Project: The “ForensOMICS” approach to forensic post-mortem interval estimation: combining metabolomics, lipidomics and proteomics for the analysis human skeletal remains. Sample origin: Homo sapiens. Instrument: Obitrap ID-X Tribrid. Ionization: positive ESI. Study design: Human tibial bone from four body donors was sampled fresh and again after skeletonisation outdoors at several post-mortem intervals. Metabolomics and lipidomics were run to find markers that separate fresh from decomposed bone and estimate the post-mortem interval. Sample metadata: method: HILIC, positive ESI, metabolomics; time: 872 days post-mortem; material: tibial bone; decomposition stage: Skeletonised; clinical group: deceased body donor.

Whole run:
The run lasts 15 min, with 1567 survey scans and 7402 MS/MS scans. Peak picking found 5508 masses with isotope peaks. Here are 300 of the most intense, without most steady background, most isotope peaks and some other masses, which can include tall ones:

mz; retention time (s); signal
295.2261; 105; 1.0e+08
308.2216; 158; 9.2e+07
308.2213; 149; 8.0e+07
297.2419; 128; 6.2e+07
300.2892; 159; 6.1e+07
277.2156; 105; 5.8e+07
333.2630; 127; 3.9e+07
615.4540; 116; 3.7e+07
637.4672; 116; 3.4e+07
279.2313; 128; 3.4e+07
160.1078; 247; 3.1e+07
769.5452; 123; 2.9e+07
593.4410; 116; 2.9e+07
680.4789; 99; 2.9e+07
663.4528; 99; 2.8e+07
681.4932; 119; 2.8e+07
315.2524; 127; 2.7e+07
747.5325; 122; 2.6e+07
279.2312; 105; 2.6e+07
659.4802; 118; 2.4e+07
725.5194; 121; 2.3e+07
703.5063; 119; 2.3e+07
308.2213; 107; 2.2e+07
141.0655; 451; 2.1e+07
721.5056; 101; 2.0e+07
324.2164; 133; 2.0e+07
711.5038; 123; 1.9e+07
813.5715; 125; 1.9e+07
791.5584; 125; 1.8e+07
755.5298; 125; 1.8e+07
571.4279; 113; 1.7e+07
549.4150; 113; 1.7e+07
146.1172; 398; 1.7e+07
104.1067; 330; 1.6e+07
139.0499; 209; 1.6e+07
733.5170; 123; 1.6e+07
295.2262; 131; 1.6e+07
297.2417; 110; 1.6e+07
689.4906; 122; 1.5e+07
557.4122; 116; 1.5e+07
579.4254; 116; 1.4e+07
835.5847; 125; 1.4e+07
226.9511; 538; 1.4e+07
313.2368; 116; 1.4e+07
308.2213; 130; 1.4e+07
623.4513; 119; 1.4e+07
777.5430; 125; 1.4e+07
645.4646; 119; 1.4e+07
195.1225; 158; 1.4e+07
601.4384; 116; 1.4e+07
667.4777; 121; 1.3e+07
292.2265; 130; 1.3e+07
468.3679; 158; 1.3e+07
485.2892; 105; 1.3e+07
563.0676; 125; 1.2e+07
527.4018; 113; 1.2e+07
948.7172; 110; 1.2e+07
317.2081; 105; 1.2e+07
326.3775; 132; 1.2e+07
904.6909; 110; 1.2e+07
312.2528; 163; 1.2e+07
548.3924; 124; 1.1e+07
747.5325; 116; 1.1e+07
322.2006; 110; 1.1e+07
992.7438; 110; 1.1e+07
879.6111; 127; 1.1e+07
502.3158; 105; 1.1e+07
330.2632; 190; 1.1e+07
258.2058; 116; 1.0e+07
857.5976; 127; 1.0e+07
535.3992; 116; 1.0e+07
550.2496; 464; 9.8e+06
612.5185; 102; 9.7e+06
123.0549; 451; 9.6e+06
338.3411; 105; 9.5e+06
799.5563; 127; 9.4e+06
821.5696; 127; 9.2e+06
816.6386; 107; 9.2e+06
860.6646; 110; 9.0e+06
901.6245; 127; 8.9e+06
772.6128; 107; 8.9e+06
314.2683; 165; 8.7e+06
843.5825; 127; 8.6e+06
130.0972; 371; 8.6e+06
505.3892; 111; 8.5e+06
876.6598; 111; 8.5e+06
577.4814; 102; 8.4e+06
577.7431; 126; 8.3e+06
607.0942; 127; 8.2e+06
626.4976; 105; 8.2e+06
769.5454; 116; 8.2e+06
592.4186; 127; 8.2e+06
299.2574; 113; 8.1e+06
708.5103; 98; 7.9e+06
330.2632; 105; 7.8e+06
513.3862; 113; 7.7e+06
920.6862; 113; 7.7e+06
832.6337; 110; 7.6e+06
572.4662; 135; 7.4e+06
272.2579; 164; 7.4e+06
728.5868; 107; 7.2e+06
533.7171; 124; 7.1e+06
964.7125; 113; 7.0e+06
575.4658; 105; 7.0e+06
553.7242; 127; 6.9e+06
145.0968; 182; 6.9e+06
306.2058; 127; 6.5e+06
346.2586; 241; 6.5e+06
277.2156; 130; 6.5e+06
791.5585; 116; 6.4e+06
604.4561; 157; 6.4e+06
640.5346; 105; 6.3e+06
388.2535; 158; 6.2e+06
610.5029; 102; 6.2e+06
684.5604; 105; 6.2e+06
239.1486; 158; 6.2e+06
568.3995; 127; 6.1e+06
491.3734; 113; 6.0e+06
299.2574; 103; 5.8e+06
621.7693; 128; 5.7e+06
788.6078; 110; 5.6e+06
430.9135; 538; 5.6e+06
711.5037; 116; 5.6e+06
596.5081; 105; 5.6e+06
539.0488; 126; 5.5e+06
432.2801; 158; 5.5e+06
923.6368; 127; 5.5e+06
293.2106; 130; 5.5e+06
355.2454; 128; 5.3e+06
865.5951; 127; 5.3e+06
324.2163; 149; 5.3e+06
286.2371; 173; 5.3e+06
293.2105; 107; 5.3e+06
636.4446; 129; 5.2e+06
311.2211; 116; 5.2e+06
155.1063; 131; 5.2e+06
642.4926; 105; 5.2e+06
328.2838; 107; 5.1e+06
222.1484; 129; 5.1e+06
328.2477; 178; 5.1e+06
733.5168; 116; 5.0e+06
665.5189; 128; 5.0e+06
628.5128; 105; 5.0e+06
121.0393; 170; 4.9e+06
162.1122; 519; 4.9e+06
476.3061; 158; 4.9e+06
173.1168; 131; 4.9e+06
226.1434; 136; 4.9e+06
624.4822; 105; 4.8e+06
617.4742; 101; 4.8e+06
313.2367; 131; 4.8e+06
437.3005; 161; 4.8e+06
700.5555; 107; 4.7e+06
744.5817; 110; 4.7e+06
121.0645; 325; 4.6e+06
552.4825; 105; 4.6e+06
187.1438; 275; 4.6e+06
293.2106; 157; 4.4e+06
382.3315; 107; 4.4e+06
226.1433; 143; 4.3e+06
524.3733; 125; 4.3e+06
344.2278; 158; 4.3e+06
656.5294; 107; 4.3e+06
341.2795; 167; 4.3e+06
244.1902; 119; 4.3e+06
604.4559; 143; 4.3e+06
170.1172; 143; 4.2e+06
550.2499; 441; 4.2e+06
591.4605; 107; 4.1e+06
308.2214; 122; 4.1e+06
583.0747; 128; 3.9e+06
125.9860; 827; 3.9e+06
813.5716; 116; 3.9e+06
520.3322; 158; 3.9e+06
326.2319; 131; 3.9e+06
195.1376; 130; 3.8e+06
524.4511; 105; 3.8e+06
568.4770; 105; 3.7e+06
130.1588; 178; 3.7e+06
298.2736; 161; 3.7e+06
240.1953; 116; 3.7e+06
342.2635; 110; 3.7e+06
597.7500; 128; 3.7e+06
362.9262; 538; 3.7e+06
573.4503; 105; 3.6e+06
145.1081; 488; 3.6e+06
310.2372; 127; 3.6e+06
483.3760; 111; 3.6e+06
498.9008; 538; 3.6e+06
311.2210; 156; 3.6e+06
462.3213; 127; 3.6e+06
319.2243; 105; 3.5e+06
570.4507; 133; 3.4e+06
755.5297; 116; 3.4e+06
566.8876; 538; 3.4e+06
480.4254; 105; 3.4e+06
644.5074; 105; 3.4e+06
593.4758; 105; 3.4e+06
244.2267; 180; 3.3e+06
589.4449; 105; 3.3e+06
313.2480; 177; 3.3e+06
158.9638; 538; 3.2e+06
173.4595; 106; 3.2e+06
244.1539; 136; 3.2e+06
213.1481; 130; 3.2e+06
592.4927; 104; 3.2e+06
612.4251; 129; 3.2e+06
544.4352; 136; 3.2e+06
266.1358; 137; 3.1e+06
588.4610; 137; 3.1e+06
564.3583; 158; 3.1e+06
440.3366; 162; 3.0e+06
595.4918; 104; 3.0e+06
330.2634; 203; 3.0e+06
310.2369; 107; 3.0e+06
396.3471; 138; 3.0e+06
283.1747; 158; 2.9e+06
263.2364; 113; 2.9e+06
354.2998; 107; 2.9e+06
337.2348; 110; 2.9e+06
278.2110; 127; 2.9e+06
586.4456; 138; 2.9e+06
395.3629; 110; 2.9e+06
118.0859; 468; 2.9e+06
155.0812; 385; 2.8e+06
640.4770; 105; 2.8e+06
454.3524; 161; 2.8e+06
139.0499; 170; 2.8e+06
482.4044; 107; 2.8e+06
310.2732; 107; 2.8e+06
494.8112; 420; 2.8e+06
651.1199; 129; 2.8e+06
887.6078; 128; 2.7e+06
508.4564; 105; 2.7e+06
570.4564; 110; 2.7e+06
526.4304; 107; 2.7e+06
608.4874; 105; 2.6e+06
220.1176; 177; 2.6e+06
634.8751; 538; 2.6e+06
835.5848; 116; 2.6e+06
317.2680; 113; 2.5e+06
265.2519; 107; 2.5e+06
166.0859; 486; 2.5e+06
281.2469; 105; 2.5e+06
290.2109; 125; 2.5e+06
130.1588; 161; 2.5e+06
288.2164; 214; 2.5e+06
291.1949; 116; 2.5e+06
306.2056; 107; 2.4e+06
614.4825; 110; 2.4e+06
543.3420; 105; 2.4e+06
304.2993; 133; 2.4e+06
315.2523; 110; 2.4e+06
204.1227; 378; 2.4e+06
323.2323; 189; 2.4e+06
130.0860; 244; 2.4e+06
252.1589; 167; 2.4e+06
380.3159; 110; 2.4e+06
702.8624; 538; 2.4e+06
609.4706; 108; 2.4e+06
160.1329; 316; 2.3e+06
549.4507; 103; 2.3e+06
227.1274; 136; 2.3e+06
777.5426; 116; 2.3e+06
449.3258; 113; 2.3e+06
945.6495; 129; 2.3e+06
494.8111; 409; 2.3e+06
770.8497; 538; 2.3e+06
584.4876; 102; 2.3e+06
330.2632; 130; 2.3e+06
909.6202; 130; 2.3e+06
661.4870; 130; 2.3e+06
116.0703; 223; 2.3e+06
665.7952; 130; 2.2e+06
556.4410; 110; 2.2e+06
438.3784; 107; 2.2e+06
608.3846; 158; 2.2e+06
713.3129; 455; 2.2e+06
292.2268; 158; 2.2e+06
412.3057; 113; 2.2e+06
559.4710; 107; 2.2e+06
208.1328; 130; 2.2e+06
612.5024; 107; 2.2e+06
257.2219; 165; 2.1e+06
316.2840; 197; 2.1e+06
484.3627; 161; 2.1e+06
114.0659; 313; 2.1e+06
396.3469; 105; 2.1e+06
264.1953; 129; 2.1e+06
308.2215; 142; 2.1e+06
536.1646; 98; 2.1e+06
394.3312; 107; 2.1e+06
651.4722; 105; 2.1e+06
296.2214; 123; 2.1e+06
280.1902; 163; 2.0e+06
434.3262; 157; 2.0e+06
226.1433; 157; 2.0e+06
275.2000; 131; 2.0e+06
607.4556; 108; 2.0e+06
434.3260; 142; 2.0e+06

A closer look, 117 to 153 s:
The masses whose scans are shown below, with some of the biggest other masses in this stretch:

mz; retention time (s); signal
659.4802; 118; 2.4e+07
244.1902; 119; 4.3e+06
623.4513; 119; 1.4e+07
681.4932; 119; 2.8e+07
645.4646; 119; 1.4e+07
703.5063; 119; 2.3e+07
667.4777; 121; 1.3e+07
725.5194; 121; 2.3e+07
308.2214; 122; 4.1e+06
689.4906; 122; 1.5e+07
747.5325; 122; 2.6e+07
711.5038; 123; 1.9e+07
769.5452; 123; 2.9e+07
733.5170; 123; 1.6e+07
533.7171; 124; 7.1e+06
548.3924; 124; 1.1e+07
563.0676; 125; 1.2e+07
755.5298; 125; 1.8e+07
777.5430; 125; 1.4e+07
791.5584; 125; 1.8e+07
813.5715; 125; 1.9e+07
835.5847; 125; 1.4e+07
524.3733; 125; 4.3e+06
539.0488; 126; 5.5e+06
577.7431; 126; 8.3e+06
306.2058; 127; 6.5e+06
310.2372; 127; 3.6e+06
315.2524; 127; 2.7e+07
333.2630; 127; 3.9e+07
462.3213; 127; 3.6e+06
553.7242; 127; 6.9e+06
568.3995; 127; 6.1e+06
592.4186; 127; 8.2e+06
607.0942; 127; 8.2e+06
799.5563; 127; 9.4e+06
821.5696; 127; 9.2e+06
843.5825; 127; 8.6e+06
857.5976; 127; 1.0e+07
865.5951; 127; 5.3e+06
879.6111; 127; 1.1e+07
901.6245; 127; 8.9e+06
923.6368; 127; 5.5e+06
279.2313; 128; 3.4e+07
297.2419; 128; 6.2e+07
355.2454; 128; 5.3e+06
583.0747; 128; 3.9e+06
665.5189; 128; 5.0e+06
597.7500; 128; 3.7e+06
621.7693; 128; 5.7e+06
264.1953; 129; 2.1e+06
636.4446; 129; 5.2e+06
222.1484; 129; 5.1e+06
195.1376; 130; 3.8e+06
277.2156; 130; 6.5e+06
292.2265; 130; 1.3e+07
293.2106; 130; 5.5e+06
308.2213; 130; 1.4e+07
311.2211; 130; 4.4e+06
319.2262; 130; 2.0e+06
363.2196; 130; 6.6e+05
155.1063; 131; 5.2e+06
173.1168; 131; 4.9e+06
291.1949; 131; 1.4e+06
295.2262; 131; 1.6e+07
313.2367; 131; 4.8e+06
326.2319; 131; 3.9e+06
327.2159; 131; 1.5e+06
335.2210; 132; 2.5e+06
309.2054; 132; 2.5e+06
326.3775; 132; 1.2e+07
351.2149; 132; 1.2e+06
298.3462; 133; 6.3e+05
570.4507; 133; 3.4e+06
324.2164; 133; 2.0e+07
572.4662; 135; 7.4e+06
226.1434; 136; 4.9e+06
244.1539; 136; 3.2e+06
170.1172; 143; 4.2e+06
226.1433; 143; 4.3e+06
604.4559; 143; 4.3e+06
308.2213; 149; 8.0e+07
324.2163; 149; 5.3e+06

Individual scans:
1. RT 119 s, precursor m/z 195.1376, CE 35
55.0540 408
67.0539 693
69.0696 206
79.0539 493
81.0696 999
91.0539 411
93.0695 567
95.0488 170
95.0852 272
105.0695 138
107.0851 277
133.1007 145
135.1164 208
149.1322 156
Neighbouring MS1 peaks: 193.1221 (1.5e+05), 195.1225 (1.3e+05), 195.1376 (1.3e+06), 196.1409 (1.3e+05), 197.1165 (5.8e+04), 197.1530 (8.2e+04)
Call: The ion is C12H19O2+. (p = 1.00).
Peaks: 149.1322 C11H17+ (CH2O2 lost) | 135.1164 C10H15+ (C2H4O2 lost) | 133.1007 C10H13+ (C2H6O2 lost) | 107.0851 C8H11+ (C4H8O2 lost) | 105.0695 C8H9+ (C4H10O2 lost) | 95.0852 C7H11+ | 95.0488 C6H7O+ | 93.0695 C7H9+ | 91.0539 C7H7+ | 81.0696 C6H9+ | 79.0539 C6H7+ | 69.0696 C5H9+ | 67.0539 C5H7+ | 55.0540 C4H7+

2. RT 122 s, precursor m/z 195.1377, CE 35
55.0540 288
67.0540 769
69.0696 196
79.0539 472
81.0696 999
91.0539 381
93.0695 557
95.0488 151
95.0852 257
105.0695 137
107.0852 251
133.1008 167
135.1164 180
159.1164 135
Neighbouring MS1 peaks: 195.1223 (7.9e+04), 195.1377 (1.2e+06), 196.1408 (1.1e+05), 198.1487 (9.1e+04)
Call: The ion is C12H19O2+. (p = 1.00).
Peaks: 159.1164 C12H15+ (2 H2O lost) | 135.1164 C10H15+ (C2H4O2 lost) | 133.1008 C10H13+ (C2H6O2 lost) | 107.0852 C8H11+ (C4H8O2 lost) | 105.0695 C8H9+ (C4H10O2 lost) | 95.0852 C7H11+ | 95.0488 C6H7O+ | 93.0695 C7H9+ | 91.0539 C7H7+ | 81.0696 C6H9+ | 79.0539 C6H7+ | 69.0696 C5H9+ | 67.0540 C5H7+ | 55.0540 C4H7+

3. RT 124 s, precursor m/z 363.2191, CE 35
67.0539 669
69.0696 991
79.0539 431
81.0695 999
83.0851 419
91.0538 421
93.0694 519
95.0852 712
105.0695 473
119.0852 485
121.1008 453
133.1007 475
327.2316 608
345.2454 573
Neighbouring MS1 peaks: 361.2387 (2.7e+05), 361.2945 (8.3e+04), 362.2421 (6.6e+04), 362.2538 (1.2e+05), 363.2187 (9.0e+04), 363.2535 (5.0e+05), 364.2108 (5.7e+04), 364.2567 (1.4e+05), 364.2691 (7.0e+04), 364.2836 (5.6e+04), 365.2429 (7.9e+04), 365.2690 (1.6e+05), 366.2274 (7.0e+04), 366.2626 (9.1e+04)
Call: Ion formula probably C18H35O5S+. This scan alone may not settle the call. (p = 0.78) The spectrum may be mixed.
Peaks: 133.1007 C10H13+ | 121.1008 C9H13+ | 119.0852 C9H11+ | 105.0695 C8H9+ | 95.0852 C7H11+ | 93.0694 C7H9+ | 91.0538 C7H7+ | 83.0851 C6H11+ | 81.0695 C6H9+ | 79.0539 C6H7+ | 69.0696 C5H9+ | 67.0539 C5H7+
Structure candidates for C18H34O5S [M+H]+, most likely first: CCCCCCCCCCCCOC(=O)CCS(=O)CCC(=O)O (in silico), p=0.12 | something else, p=0.88

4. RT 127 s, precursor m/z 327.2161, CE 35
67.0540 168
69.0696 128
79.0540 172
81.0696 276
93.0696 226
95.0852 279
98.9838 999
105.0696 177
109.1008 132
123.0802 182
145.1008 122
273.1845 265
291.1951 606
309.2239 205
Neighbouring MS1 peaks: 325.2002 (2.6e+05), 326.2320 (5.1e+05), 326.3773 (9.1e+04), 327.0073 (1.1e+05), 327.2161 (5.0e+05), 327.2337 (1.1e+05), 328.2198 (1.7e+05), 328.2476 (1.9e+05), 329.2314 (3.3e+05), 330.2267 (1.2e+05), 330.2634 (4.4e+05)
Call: C18H31O5+; most likely C18H30O5 as [M+H]+. No structure assigned. (p = 0.88).
Peaks: 291.1951 C18H27O3+ (2 H2O lost) | 273.1845 C18H25O2+ (3 H2O lost) | 145.1008 C11H13+ | 123.0802 C8H11O+ | 109.1008 C8H13+ | 105.0696 C8H9+ | 95.0852 C7H11+ | 93.0696 C7H9+ | 81.0696 C6H9+ | 79.0540 C6H7+ | 69.0696 C5H9+ | 67.0540 C5H7+

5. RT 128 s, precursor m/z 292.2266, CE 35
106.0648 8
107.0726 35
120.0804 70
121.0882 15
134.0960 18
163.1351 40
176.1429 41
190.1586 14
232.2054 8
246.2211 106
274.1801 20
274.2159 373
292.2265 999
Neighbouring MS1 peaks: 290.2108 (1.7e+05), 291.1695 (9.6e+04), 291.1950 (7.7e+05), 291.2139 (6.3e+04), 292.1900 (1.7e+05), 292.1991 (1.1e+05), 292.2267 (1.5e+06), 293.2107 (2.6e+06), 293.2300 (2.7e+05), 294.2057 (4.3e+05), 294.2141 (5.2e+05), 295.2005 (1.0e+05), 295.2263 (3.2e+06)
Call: The ion is C18H30NO2+. (p = 1.00).
Peaks: 292.2265 C18H30NO2+ (precursor) | 274.2159 C18H28NO+ (H2O lost) | 246.2211 C17H28N+ (CH2O2 lost) | 176.1429 C12H18N+ | 163.1351 C11H17N+• | 134.0960 C9H12N+ | 120.0804 C8H10N+

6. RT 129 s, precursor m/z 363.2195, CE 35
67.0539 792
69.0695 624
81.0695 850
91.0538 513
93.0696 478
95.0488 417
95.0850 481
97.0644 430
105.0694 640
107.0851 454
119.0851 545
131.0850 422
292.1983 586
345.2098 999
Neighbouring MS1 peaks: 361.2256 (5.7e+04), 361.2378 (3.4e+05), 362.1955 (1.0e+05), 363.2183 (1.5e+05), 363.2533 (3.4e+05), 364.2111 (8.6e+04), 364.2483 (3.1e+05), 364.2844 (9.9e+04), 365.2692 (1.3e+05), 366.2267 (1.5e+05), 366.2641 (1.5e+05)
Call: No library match. Formula candidates: C19H31N4OS+ 0.38. The spectrum may be mixed.

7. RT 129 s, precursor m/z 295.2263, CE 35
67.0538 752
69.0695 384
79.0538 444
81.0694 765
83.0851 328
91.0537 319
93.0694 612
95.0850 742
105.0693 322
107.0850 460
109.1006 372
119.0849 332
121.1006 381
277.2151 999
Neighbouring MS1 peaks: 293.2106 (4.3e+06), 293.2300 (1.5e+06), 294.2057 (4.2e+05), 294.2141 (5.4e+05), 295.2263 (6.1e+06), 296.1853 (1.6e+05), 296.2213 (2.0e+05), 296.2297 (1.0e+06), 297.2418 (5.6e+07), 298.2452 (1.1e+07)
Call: The ion is C18H31O3+. (p = 1.00).
Peaks: 277.2151 C18H29O2+ (H2O lost) | 121.1006 C9H13+ | 119.0849 C9H11+ | 109.1006 C8H13+ | 107.0850 C8H11+ | 105.0693 C8H9+ | 95.0850 C7H11+ | 93.0694 C7H9+ | 91.0537 C7H7+ | 83.0851 C6H11+ | 81.0694 C6H9+ | 79.0538 C6H7+ | 69.0695 C5H9+ | 67.0538 C5H7+

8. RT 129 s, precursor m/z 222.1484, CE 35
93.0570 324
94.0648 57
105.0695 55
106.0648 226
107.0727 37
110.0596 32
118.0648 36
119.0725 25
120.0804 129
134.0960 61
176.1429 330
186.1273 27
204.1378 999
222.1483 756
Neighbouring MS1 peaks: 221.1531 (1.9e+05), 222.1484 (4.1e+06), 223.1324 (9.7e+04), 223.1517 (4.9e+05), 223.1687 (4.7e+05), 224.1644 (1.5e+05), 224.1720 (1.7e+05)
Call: The ion is C13H20NO2+. (p = 1.00).
Peaks: 222.1483 C13H20NO2+ (precursor) | 204.1378 C13H18NO+ (H2O lost) | 176.1429 C12H18N+ (CH2O2 lost) | 134.0960 C9H12N+ (C4H8O2 lost) | 120.0804 C8H10N+ | 106.0648 C7H8N+ | 105.0695 C8H9+ | 94.0648 C6H8N+ | 93.0570 C6H7N+•

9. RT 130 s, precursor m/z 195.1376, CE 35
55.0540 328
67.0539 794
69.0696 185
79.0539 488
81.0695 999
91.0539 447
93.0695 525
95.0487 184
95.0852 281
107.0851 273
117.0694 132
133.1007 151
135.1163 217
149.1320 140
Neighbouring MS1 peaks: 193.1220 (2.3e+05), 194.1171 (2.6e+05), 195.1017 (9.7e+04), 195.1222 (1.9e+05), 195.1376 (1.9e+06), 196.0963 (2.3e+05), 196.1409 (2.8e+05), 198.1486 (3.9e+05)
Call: The ion is C12H19O2+. (p = 1.00).
Peaks: 149.1320 C11H17+ (CH2O2 lost) | 135.1163 C10H15+ (C2H4O2 lost) | 133.1007 C10H13+ (C2H6O2 lost) | 117.0694 C9H9+ | 107.0851 C8H11+ (C4H8O2 lost) | 95.0852 C7H11+ | 95.0487 C6H7O+ | 93.0695 C7H9+ | 91.0539 C7H7+ | 81.0695 C6H9+ | 79.0539 C6H7+ | 69.0696 C5H9+ | 67.0539 C5H7+ | 55.0540 C4H7+

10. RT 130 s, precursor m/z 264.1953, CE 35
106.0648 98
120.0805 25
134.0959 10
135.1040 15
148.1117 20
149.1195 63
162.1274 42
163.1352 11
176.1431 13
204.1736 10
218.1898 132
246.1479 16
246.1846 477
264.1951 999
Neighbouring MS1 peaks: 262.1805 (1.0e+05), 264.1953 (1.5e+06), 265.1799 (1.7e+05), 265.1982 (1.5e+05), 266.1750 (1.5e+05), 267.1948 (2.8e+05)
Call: C16H26NO2+; most likely C16H25NO2 as [M+H]+. No structure assigned. (p = 0.94).
Peaks: 264.1951 C16H26NO2+ (precursor) | 246.1846 C16H24NO+ (H2O lost) | 218.1898 C15H24N+ (CH2O2 lost) | 162.1274 C11H16N+ | 149.1195 C10H15N+• | 148.1117 C10H14N+ | 120.0805 C8H10N+ | 106.0648 C7H8N+
Structure candidates for C16H25NO2 [M+H]+, most likely first: 11-pyridin-4-ylundecanoic acid, O=C(O)CCCCCCCCCCc1ccncc1, p=0.10 | 11-pyridin-2-ylundecanoic acid, O=C(O)CCCCCCCCCCc1ccccn1, p=0.09 | something else, p=0.81

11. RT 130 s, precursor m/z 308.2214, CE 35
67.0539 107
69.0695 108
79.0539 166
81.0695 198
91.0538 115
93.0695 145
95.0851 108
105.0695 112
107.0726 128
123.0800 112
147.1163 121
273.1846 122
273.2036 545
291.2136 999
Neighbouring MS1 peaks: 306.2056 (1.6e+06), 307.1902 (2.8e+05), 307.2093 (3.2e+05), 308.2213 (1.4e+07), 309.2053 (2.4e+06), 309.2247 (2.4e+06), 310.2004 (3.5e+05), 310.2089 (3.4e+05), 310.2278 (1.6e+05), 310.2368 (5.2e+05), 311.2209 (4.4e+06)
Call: Ion formula probably C18H30NO3+. (p = 0.86).
Peaks: 273.1846 C18H25O2+ (H2O + NH3 lost) | 147.1163 C11H15+ | 123.0800 C8H11O+ | 107.0726 C7H9N+• | 105.0695 C8H9+ | 95.0851 C7H11+ | 93.0695 C7H9+ | 91.0538 C7H7+ | 81.0695 C6H9+ | 79.0539 C6H7+ | 69.0695 C5H9+ | 67.0539 C5H7+

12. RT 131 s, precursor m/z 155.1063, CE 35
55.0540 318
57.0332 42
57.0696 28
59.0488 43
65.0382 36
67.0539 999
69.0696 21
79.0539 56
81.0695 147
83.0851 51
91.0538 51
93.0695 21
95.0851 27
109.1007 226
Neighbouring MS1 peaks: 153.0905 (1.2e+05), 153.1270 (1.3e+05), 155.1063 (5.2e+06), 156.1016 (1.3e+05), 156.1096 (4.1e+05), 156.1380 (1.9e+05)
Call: The ion is C9H15O2+. (p = 1.00).
Peaks: 109.1007 C8H13+ (CH2O2 lost) | 91.0538 C7H7+ | 83.0851 C6H11+ (C3H4O2 lost) | 81.0695 C6H9+ (C3H6O2 lost) | 79.0539 C6H7+ (C3H8O2 lost) | 67.0539 C5H7+ (C4H8O2 lost) | 59.0488 C3H7O+ (C6H8O lost) | 57.0332 C3H5O+ (C6H10O lost) | 55.0540 C4H7+

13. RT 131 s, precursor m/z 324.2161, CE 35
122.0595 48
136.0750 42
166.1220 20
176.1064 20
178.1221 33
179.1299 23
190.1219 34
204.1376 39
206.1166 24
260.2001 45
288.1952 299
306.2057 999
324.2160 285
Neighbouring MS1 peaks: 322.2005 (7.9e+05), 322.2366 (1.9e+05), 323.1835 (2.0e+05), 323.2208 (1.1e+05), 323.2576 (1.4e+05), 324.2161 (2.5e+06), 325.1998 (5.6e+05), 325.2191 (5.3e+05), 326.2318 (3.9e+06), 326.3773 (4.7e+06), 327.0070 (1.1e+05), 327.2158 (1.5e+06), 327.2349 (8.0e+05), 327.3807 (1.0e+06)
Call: C18H30NO4+; most likely C18H29NO4 as [M+H]+. No structure assigned. (p = 0.99).
Peaks: 324.2160 C18H30NO4+ (precursor) | 306.2057 C18H28NO3+ (H2O lost) | 288.1952 C18H26NO2+ (2 H2O lost) | 260.2001 C17H26NO+ (CH2O2 + H2O lost) | 136.0750 C8H10NO+ | 122.0595 C7H8NO+

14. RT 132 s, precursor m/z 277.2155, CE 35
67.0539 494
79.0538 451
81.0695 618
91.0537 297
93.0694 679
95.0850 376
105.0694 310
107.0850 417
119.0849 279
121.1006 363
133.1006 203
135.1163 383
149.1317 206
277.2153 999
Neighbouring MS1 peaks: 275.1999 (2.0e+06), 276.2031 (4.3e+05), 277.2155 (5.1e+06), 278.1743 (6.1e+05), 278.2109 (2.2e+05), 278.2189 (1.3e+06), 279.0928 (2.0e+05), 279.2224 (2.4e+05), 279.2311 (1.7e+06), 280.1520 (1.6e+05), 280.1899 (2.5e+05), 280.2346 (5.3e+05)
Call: Appears at about the same time as scan 7, whose fragments include this mass, so it may be a piece broken off in the ion source. Going by this scan only: The ion is C18H29O2+. (p = 1.00).
Peaks: 277.2153 C18H29O2+ (precursor) | 149.1317 C11H17+ | 135.1163 C10H15+ | 133.1006 C10H13+ | 121.1006 C9H13+ | 119.0849 C9H11+ | 107.0850 C8H11+ | 105.0694 C8H9+ | 95.0850 C7H11+ | 93.0694 C7H9+ | 91.0537 C7H7+ | 81.0695 C6H9+ | 79.0538 C6H7+ | 67.0539 C5H7+

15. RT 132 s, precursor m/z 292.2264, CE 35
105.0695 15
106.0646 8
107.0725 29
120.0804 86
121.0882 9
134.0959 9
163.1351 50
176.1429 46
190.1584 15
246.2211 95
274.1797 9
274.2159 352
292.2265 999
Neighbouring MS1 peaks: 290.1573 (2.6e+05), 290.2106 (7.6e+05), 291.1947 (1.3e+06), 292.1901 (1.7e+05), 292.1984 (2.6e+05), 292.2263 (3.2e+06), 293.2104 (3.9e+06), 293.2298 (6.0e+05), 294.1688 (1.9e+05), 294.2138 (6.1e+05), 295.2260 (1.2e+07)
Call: C18H30NO2+; most likely C18H29NO2 as [M+H]+. No structure assigned. (p = 0.98).
Peaks: 292.2265 C18H30NO2+ (precursor) | 274.2159 C18H28NO+ (H2O lost) | 246.2211 C17H28N+ (CH2O2 lost) | 190.1584 C13H20N+ | 176.1429 C12H18N+ | 163.1351 C11H17N+• | 120.0804 C8H10N+ | 105.0695 C8H9+

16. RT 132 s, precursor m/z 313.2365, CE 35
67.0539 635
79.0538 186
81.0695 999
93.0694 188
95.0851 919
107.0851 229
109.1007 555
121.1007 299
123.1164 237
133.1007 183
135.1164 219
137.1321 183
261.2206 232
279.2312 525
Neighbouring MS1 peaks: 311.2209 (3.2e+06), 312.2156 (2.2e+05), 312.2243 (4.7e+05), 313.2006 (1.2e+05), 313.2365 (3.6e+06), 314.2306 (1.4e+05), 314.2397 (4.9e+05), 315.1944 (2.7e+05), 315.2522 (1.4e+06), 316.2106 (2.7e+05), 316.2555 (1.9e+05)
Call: The ion is C18H33O4+. (p = 1.00).
Peaks: 137.1321 C10H17+ | 135.1164 C10H15+ | 133.1007 C10H13+ | 123.1164 C9H15+ | 121.1007 C9H13+ | 109.1007 C8H13+ | 107.0851 C8H11+ | 95.0851 C7H11+ | 93.0694 C7H9+ | 81.0695 C6H9+ | 79.0538 C6H7+ | 67.0539 C5H7+

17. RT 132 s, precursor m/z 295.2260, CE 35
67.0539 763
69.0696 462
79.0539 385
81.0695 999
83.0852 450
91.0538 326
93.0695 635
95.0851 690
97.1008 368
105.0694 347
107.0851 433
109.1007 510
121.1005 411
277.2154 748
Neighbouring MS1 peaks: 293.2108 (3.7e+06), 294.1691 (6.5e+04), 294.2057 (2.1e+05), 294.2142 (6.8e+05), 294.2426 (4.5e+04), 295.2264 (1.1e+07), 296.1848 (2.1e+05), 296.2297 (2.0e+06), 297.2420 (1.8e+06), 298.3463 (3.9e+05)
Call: The ion is C18H31O3+. (p = 1.00).
Peaks: 277.2154 C18H29O2+ (H2O lost) | 121.1005 C9H13+ | 109.1007 C8H13+ | 107.0851 C8H11+ | 105.0694 C8H9+ | 97.1008 C7H13+ | 95.0851 C7H11+ | 93.0695 C7H9+ | 91.0538 C7H7+ | 83.0852 C6H11+ | 81.0695 C6H9+ | 79.0539 C6H7+ | 69.0696 C5H9+ | 67.0539 C5H7+

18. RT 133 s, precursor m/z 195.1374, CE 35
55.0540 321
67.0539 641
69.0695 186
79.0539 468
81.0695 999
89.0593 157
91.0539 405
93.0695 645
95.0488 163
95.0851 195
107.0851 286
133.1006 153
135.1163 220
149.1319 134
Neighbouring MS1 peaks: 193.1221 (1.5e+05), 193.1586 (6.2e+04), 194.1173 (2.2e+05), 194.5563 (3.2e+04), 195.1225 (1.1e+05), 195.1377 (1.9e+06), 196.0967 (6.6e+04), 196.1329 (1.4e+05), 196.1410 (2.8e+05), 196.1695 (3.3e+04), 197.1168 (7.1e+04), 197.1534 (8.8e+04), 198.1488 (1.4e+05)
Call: The ion is C12H19O2+. (p = 1.00).
Peaks: 149.1319 C11H17+ (CH2O2 lost) | 135.1163 C10H15+ (C2H4O2 lost) | 133.1006 C10H13+ (C2H6O2 lost) | 107.0851 C8H11+ (C4H8O2 lost) | 95.0851 C7H11+ | 95.0488 C6H7O+ | 93.0695 C7H9+ | 91.0539 C7H7+ | 81.0695 C6H9+ | 79.0539 C6H7+ | 69.0695 C5H9+ | 67.0539 C5H7+ | 55.0540 C4H7+

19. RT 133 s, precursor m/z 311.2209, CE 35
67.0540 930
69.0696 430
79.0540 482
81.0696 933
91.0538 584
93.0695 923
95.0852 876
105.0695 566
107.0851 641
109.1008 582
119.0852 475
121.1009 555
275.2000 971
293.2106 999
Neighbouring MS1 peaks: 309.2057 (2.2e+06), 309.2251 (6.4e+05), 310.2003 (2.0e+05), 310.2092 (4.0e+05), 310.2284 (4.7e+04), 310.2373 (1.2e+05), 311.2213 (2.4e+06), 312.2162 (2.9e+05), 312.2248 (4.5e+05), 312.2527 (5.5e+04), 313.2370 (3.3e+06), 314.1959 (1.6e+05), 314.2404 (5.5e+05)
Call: The ion is C18H31O4+. (p = 1.00).
Peaks: 293.2106 C18H29O3+ (H2O lost) | 275.2000 C18H27O2+ (2 H2O lost) | 121.1009 C9H13+ | 119.0852 C9H11+ | 109.1008 C8H13+ | 107.0851 C8H11+ | 105.0695 C8H9+ | 95.0852 C7H11+ | 93.0695 C7H9+ | 91.0538 C7H7+ | 81.0696 C6H9+ | 79.0540 C6H7+ | 69.0696 C5H9+ | 67.0540 C5H7+

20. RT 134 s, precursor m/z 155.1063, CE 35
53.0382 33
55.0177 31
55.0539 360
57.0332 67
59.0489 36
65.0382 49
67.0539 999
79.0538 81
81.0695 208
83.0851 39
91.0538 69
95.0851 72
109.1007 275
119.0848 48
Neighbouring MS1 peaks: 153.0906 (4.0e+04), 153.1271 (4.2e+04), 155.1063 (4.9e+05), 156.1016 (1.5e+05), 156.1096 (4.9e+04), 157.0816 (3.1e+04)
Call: The ion is C9H15O2+. (p = 1.00).
Peaks: 119.0848 C9H11+ (2 H2O lost) | 109.1007 C8H13+ (CH2O2 lost) | 95.0851 C7H11+ (C2H4O2 lost) | 91.0538 C7H7+ | 81.0695 C6H9+ (C3H6O2 lost) | 79.0538 C6H7+ (C3H8O2 lost) | 67.0539 C5H7+ (C4H8O2 lost) | 65.0382 C5H5+ (C4H10O2 lost) | 57.0332 C3H5O+ (C6H10O lost) | 55.0539 C4H7+

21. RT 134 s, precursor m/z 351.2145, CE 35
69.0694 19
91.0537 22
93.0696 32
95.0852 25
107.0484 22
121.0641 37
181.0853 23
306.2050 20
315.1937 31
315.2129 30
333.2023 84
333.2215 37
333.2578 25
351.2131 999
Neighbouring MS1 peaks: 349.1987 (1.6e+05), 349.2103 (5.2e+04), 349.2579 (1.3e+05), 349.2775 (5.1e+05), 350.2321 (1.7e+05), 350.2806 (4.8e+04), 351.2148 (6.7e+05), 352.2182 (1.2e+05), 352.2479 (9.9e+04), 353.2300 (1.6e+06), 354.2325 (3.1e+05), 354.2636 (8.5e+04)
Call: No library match. No formula scored well. Losses from the precursor: H2O to 333.2023, 2 H2O to 315.1937.

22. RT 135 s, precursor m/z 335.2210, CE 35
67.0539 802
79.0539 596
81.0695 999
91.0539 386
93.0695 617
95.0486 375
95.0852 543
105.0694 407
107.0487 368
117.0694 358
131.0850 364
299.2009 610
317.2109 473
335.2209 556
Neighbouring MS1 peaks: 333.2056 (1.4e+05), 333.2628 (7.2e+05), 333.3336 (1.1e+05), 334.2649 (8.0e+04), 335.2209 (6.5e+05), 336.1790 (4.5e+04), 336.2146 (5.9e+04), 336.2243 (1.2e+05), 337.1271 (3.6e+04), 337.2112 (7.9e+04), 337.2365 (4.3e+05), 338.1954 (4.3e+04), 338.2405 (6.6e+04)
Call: C20H31O4+; most likely C20H30O4 as [M+H]+. No structure assigned. (p = 0.79).
Peaks: 335.2209 C20H31O4+ (precursor) | 317.2109 C20H29O3+ (H2O lost) | 131.0850 C10H11+ | 117.0694 C9H9+ | 107.0487 C7H7O+ | 105.0694 C8H9+ | 95.0852 C7H11+ | 95.0486 C6H7O+ | 93.0695 C7H9+ | 91.0539 C7H7+ | 81.0695 C6H9+ | 79.0539 C6H7+ | 67.0539 C5H7+

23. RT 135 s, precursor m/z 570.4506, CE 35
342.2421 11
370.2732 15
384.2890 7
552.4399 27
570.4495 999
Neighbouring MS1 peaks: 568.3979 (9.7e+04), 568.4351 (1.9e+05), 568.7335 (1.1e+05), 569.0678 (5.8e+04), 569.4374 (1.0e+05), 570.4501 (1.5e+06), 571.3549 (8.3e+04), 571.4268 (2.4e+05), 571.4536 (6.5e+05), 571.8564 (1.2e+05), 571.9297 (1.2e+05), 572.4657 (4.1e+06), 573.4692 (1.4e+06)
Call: Ion formula probably C36H60NO4+. (p = 0.90).
Peaks: 570.4495 C36H60NO4+ (precursor) | 552.4399 C36H58NO3+ (H2O lost) | 384.2890 C25H38NO2+ | 370.2732 C24H36NO2+ | 342.2421 C22H32NO2+

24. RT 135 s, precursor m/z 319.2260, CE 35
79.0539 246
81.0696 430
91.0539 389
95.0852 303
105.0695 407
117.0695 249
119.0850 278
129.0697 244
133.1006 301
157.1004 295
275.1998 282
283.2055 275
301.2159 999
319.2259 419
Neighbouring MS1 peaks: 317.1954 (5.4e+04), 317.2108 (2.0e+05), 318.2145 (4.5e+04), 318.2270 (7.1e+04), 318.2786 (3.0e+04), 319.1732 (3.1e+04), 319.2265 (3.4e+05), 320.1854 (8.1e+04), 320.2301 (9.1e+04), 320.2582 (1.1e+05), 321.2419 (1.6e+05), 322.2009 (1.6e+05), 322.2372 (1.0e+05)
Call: The ion is C20H31O3+. (p = 1.00).
Peaks: 319.2259 C20H31O3+ (precursor) | 301.2159 C20H29O2+ (H2O lost) | 283.2055 C20H27O+ (2 H2O lost) | 275.1998 C18H27O2+ (C2H4O lost) | 157.1004 C12H13+ | 133.1006 C10H13+ | 129.0697 C10H9+ | 119.0850 C9H11+ | 117.0695 C9H9+ | 105.0695 C8H9+ | 95.0852 C7H11+ | 91.0539 C7H7+ | 81.0696 C6H9+ | 79.0539 C6H7+

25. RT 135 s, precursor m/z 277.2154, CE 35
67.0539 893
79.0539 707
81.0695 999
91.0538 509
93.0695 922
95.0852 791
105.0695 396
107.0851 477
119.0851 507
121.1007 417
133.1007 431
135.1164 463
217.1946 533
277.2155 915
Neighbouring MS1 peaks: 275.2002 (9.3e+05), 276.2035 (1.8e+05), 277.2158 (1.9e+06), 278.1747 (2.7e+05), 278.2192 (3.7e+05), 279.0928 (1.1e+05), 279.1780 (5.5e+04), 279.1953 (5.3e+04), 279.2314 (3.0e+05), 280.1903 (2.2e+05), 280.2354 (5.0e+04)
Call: Comes out with scan 7, whose fragments include this mass, so it may be a piece formed before the scan. From this scan alone: The ion is C18H29O2+. (p = 1.00).
Peaks: 277.2155 C18H29O2+ (precursor) | 217.1946 C16H25+ (C2H4O2 lost) | 135.1164 C10H15+ | 133.1007 C10H13+ | 121.1007 C9H13+ | 119.0851 C9H11+ | 107.0851 C8H11+ | 105.0695 C8H9+ | 95.0852 C7H11+ | 93.0695 C7H9+ | 91.0538 C7H7+ | 81.0695 C6H9+ | 79.0539 C6H7+ | 67.0539 C5H7+

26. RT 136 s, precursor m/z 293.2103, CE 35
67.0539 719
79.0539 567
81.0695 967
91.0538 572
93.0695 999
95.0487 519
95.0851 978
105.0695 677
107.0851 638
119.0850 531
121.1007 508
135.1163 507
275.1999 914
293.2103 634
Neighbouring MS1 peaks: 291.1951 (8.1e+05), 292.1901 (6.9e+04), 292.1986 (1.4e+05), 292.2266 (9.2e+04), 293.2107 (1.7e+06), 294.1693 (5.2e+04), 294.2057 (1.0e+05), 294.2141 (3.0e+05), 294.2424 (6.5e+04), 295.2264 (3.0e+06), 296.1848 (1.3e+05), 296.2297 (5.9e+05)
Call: The ion is C18H29O3+. (p = 1.00). Class: Fatty Acyls.
Peaks: 293.2103 C18H29O3+ (precursor) | 275.1999 C18H27O2+ (H2O lost) | 135.1163 C10H15+ | 121.1007 C9H13+ | 119.0850 C9H11+ | 107.0851 C8H11+ | 105.0695 C8H9+ | 95.0851 C7H11+ | 95.0487 C6H7O+ | 93.0695 C7H9+ | 91.0538 C7H7+ | 81.0695 C6H9+ | 79.0539 C6H7+ | 67.0539 C5H7+

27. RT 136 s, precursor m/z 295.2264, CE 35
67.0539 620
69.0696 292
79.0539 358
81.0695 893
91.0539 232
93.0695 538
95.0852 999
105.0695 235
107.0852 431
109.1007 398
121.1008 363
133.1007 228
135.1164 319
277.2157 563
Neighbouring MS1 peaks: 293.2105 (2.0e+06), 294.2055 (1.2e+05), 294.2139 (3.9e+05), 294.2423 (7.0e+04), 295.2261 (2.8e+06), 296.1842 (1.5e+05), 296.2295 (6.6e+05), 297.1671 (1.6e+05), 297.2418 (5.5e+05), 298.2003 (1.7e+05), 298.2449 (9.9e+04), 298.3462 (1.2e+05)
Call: The ion is C18H31O3+. (p = 1.00).
Peaks: 277.2157 C18H29O2+ (H2O lost) | 135.1164 C10H15+ | 133.1007 C10H13+ | 121.1008 C9H13+ | 109.1007 C8H13+ | 107.0852 C8H11+ | 105.0695 C8H9+ | 95.0852 C7H11+ | 93.0695 C7H9+ | 91.0539 C7H7+ | 81.0695 C6H9+ | 79.0539 C6H7+ | 69.0696 C5H9+ | 67.0539 C5H7+

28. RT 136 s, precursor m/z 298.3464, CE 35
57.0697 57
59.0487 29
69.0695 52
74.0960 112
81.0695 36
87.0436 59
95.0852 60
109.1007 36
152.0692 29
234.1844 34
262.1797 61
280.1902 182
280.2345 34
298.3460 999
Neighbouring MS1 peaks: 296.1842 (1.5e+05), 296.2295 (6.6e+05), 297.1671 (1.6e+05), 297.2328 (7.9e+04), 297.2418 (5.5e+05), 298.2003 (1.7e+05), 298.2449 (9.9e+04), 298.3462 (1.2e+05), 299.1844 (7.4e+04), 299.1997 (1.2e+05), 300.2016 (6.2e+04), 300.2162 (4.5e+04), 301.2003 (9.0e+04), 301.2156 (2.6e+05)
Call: Ion formula probably C20H44N+. The spectrum may be mixed.

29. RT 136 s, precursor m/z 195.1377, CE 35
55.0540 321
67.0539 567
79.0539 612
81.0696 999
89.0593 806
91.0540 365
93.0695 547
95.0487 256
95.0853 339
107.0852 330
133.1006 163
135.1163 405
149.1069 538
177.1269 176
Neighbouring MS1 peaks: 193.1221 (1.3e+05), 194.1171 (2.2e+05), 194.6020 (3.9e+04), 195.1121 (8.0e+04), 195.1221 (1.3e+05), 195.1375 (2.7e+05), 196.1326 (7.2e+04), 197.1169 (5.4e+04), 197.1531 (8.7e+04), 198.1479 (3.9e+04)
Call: The ion is C12H19O2+. (p = 1.00).
Peaks: 177.1269 C12H17O+ (H2O lost) | 135.1163 C10H15+ (C2H4O2 lost) | 133.1006 C10H13+ (C2H6O2 lost) | 107.0852 C8H11+ (C4H8O2 lost) | 95.0853 C7H11+ | 95.0487 C6H7O+ | 93.0695 C7H9+ | 91.0540 C7H7+ | 81.0696 C6H9+ | 79.0539 C6H7+ | 67.0539 C5H7+ | 55.0540 C4H7+

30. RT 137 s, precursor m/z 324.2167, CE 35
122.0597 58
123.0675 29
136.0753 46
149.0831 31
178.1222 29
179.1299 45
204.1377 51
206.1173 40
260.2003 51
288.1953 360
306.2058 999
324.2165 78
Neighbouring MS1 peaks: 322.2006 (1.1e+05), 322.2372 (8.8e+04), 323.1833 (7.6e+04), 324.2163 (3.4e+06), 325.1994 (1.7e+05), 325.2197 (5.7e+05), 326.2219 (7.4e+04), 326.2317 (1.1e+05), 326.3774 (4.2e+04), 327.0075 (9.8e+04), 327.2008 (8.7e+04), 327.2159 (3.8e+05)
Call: C18H30NO4+; most likely C18H29NO4 as [M+H]+. No structure assigned. (p = 0.99).
Peaks: 324.2165 C18H30NO4+ (precursor) | 306.2058 C18H28NO3+ (H2O lost) | 288.1953 C18H26NO2+ (2 H2O lost) | 260.2003 C17H26NO+ (CH2O2 + H2O lost) | 204.1377 C13H18NO+ | 136.0753 C8H10NO+ | 122.0597 C7H8NO+

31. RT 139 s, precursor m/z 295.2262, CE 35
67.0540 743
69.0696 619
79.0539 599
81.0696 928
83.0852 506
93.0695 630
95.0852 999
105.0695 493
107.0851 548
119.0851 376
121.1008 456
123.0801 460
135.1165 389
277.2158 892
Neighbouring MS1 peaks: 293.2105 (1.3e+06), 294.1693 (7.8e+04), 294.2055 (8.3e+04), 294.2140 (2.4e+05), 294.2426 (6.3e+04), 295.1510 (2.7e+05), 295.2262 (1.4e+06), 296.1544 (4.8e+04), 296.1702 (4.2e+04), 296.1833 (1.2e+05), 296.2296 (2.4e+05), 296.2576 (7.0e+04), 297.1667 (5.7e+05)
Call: The ion is C18H31O3+. (p = 1.00).
Peaks: 277.2158 C18H29O2+ (H2O lost) | 135.1165 C10H15+ | 123.0801 C8H11O+ | 121.1008 C9H13+ | 119.0851 C9H11+ | 107.0851 C8H11+ | 105.0695 C8H9+ | 95.0852 C7H11+ | 93.0695 C7H9+ | 83.0852 C6H11+ | 81.0696 C6H9+ | 79.0539 C6H7+ | 69.0696 C5H9+ | 67.0540 C5H7+

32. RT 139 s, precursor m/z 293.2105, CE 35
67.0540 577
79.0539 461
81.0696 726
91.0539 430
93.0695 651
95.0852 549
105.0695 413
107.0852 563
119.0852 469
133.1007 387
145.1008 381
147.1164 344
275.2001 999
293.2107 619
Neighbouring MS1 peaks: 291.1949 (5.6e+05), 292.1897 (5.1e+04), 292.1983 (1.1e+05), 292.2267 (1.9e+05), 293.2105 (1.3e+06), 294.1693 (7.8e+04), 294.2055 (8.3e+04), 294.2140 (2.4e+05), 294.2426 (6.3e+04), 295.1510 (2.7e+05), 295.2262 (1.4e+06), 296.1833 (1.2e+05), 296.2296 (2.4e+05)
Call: The ion is C18H29O3+. (p = 1.00). Class: Fatty Acyls.
Peaks: 293.2107 C18H29O3+ (precursor) | 275.2001 C18H27O2+ (H2O lost) | 147.1164 C11H15+ | 145.1008 C11H13+ | 133.1007 C10H13+ | 119.0852 C9H11+ | 107.0852 C8H11+ | 105.0695 C8H9+ | 95.0852 C7H11+ | 93.0695 C7H9+ | 91.0539 C7H7+ | 81.0696 C6H9+ | 79.0539 C6H7+ | 67.0540 C5H7+

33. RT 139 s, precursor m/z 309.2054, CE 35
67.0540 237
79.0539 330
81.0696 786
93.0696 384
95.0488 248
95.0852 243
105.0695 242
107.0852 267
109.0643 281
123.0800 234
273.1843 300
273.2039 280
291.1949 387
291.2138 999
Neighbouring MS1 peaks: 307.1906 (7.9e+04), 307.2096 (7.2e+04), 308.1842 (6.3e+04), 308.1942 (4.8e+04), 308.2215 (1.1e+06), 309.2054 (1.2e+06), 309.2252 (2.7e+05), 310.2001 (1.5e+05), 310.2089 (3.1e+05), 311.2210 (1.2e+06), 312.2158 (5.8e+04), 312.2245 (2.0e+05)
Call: The ion is C18H29O4+. (p = 1.00).
Peaks: 291.1949 C18H27O3+ (H2O lost) | 273.1843 C18H25O2+ (2 H2O lost) | 123.0800 C8H11O+ | 109.0643 C7H9O+ | 107.0852 C8H11+ | 105.0695 C8H9+ | 95.0852 C7H11+ | 95.0488 C6H7O+ | 93.0696 C7H9+ | 81.0696 C6H9+ | 79.0539 C6H7+ | 67.0540 C5H7+

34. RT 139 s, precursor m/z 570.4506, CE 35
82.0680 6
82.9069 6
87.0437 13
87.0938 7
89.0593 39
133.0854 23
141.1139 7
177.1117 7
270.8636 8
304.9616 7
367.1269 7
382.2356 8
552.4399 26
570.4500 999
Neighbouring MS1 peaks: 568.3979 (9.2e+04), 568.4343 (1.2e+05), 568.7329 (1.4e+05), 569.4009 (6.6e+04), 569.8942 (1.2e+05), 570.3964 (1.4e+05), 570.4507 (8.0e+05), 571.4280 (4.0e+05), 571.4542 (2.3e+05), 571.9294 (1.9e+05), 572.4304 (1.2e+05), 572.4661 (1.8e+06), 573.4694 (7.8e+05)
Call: Ion formula probably C36H60NO4+. This scan alone may not settle the call. (p = 0.88).
Peaks: 570.4500 C36H60NO4+ (precursor) | 552.4399 C36H58NO3+ (H2O lost) | 87.0437 C4H7O2+

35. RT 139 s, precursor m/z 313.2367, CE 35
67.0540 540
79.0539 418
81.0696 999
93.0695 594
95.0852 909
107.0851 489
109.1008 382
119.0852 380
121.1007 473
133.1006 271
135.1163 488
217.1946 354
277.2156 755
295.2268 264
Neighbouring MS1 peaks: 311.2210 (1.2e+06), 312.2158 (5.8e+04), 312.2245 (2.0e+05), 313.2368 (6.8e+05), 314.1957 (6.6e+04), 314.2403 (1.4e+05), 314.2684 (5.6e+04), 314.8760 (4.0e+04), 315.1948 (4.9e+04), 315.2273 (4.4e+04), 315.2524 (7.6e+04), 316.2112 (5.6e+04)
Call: The ion is C18H33O4+. (p = 1.00).
Peaks: 277.2156 C18H29O2+ (2 H2O lost) | 217.1946 C16H25+ | 135.1163 C10H15+ | 133.1006 C10H13+ | 121.1007 C9H13+ | 119.0852 C9H11+ | 109.1008 C8H13+ | 107.0851 C8H11+ | 95.0852 C7H11+ | 93.0695 C7H9+ | 81.0696 C6H9+ | 79.0539 C6H7+ | 67.0540 C5H7+

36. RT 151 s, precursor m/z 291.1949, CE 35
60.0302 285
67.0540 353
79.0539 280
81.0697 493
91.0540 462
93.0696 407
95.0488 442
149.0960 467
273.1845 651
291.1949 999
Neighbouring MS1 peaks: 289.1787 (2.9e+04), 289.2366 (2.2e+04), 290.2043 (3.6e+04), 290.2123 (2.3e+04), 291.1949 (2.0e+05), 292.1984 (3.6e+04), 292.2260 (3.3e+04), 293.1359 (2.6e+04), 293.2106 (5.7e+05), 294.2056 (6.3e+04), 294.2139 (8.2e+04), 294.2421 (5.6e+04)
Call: This mass peaks at the same time as that of scan 4, and the two masses fit one molecule, C18H30O5, as [M+H]+ there and [M+H-2H2O]+ here. So this ion is probably C18H27O3+.
Peaks: 291.1949 C18H27O3+ (precursor) | 273.1845 C18H25O2+ (H2O lost) | 149.0960 C10H13O+ | 95.0488 C6H7O+ | 93.0696 C7H9+ | 91.0540 C7H7+ | 81.0697 C6H9+ | 79.0539 C6H7+ | 67.0540 C5H7+

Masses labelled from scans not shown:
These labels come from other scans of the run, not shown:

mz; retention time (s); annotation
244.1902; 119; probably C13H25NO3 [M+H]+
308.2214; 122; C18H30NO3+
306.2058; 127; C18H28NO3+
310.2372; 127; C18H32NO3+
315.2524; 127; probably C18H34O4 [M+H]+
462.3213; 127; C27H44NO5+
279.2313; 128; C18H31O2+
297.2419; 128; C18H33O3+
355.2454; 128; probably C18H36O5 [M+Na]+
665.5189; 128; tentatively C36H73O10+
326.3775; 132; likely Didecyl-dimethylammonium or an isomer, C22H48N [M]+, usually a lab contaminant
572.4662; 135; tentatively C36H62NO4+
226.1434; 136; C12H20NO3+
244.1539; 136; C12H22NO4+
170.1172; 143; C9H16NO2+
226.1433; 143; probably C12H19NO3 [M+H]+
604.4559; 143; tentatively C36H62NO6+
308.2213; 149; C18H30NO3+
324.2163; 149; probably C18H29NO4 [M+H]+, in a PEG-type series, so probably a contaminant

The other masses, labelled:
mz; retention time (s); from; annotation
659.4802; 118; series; likely an ethoxylated polymer, one of a series with steps of C2H4O
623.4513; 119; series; likely an ethoxylated polymer, one of a series with steps of C2H4O
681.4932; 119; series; likely an ethoxylated polymer, one of a series with steps of C2H4O
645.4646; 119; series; likely an ethoxylated polymer, one of a series with steps of C2H4O
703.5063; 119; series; likely an ethoxylated polymer, one of a series with steps of C2H4O
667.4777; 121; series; likely an ethoxylated polymer, one of a series with steps of C2H4O
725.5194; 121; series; likely an ethoxylated polymer, one of a series with steps of C2H4O
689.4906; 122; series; likely an ethoxylated polymer, one of a series with steps of C2H4O
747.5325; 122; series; likely an ethoxylated polymer, one of a series with steps of C2H4O
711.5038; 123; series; likely an ethoxylated polymer, one of a series with steps of C2H4O
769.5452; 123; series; likely an ethoxylated polymer, one of a series with steps of C2H4O
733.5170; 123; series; likely an ethoxylated polymer, one of a series with steps of C2H4O
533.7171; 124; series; likely an ethoxylated polymer, one of a series with steps of C2H4O
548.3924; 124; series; likely an ethoxylated polymer, one of a series with steps of C2H4O
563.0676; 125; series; likely an ethoxylated polymer, one of a series with steps of C2H4O
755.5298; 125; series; likely an ethoxylated polymer, one of a series with steps of C2H4O
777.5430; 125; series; likely an ethoxylated polymer, one of a series with steps of C2H4O
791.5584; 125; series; likely an ethoxylated polymer, one of a series with steps of C2H4O
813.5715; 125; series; likely an ethoxylated polymer, one of a series with steps of C2H4O
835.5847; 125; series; likely an ethoxylated polymer, one of a series with steps of C2H4O
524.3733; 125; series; likely an ethoxylated polymer, one of a series with steps of C2H4O
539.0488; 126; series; likely an ethoxylated polymer, one of a series with steps of C2H4O
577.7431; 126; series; likely an ethoxylated polymer, one of a series with steps of C2H4O
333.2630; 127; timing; probably [M+H]+ of the molecule that gives 355.2454 (C18H36O5)
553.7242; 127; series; likely an ethoxylated polymer, one of a series with steps of C2H4O
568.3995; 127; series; likely an ethoxylated polymer, one of a series with steps of C2H4O
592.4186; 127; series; likely an ethoxylated polymer, one of a series with steps of C2H4O
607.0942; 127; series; likely an ethoxylated polymer, one of a series with steps of C2H4O
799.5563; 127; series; likely an ethoxylated polymer, one of a series with steps of C2H4O
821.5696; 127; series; likely an ethoxylated polymer, one of a series with steps of C2H4O
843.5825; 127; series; likely an ethoxylated polymer, one of a series with steps of C2H4O
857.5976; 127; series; likely an ethoxylated polymer, one of a series with steps of C2H4O
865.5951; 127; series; likely an ethoxylated polymer, one of a series with steps of C2H4O
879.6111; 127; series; likely an ethoxylated polymer, one of a series with steps of C2H4O
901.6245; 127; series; likely an ethoxylated polymer, one of a series with steps of C2H4O
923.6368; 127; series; likely an ethoxylated polymer, one of a series with steps of C2H4O
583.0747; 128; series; likely an ethoxylated polymer, one of a series with steps of C2H4O
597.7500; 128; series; likely an ethoxylated polymer, one of a series with steps of C2H4O
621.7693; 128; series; likely an ethoxylated polymer, one of a series with steps of C2H4O
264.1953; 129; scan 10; probably C16H25NO2 [M+H]+
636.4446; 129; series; likely an ethoxylated polymer, one of a series with steps of C2H4O
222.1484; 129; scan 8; C13H20NO2+
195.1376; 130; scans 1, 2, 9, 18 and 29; C12H19O2+, in a PEG-type series, so probably a contaminant
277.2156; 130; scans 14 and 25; C18H29O2+
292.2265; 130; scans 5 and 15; probably C18H29NO2 [M+H]+
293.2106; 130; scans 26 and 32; C18H29O3+
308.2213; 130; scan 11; tentatively C18H30NO3+
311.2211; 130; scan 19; C18H31O4+
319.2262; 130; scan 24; C20H31O3+
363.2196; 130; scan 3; tentatively C18H35O5S+ (the spectrum may be mixed)
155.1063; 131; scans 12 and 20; C9H15O2+
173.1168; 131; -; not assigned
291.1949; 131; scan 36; C18H27O3+
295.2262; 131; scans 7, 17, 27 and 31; C18H31O3+
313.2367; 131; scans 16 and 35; C18H33O4+
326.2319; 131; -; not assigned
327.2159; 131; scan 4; probably C18H30O5 [M+H]+, in a PEG-type series, so probably a contaminant
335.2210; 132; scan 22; probably C20H30O4 [M+H]+
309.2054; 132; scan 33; C18H29O4+
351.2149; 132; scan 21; not assigned
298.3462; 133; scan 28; tentatively C20H44N+ (the spectrum may be mixed)
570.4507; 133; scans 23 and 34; tentatively C36H60NO4+
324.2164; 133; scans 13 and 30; probably C18H29NO4 [M+H]+, in a PEG-type series, so probably a contaminant

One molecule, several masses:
- At 128 s, 2 masses probably come from one molecule, C18H36O5: 355.2454 [M+Na]+ and 333.2630 [M+H]+.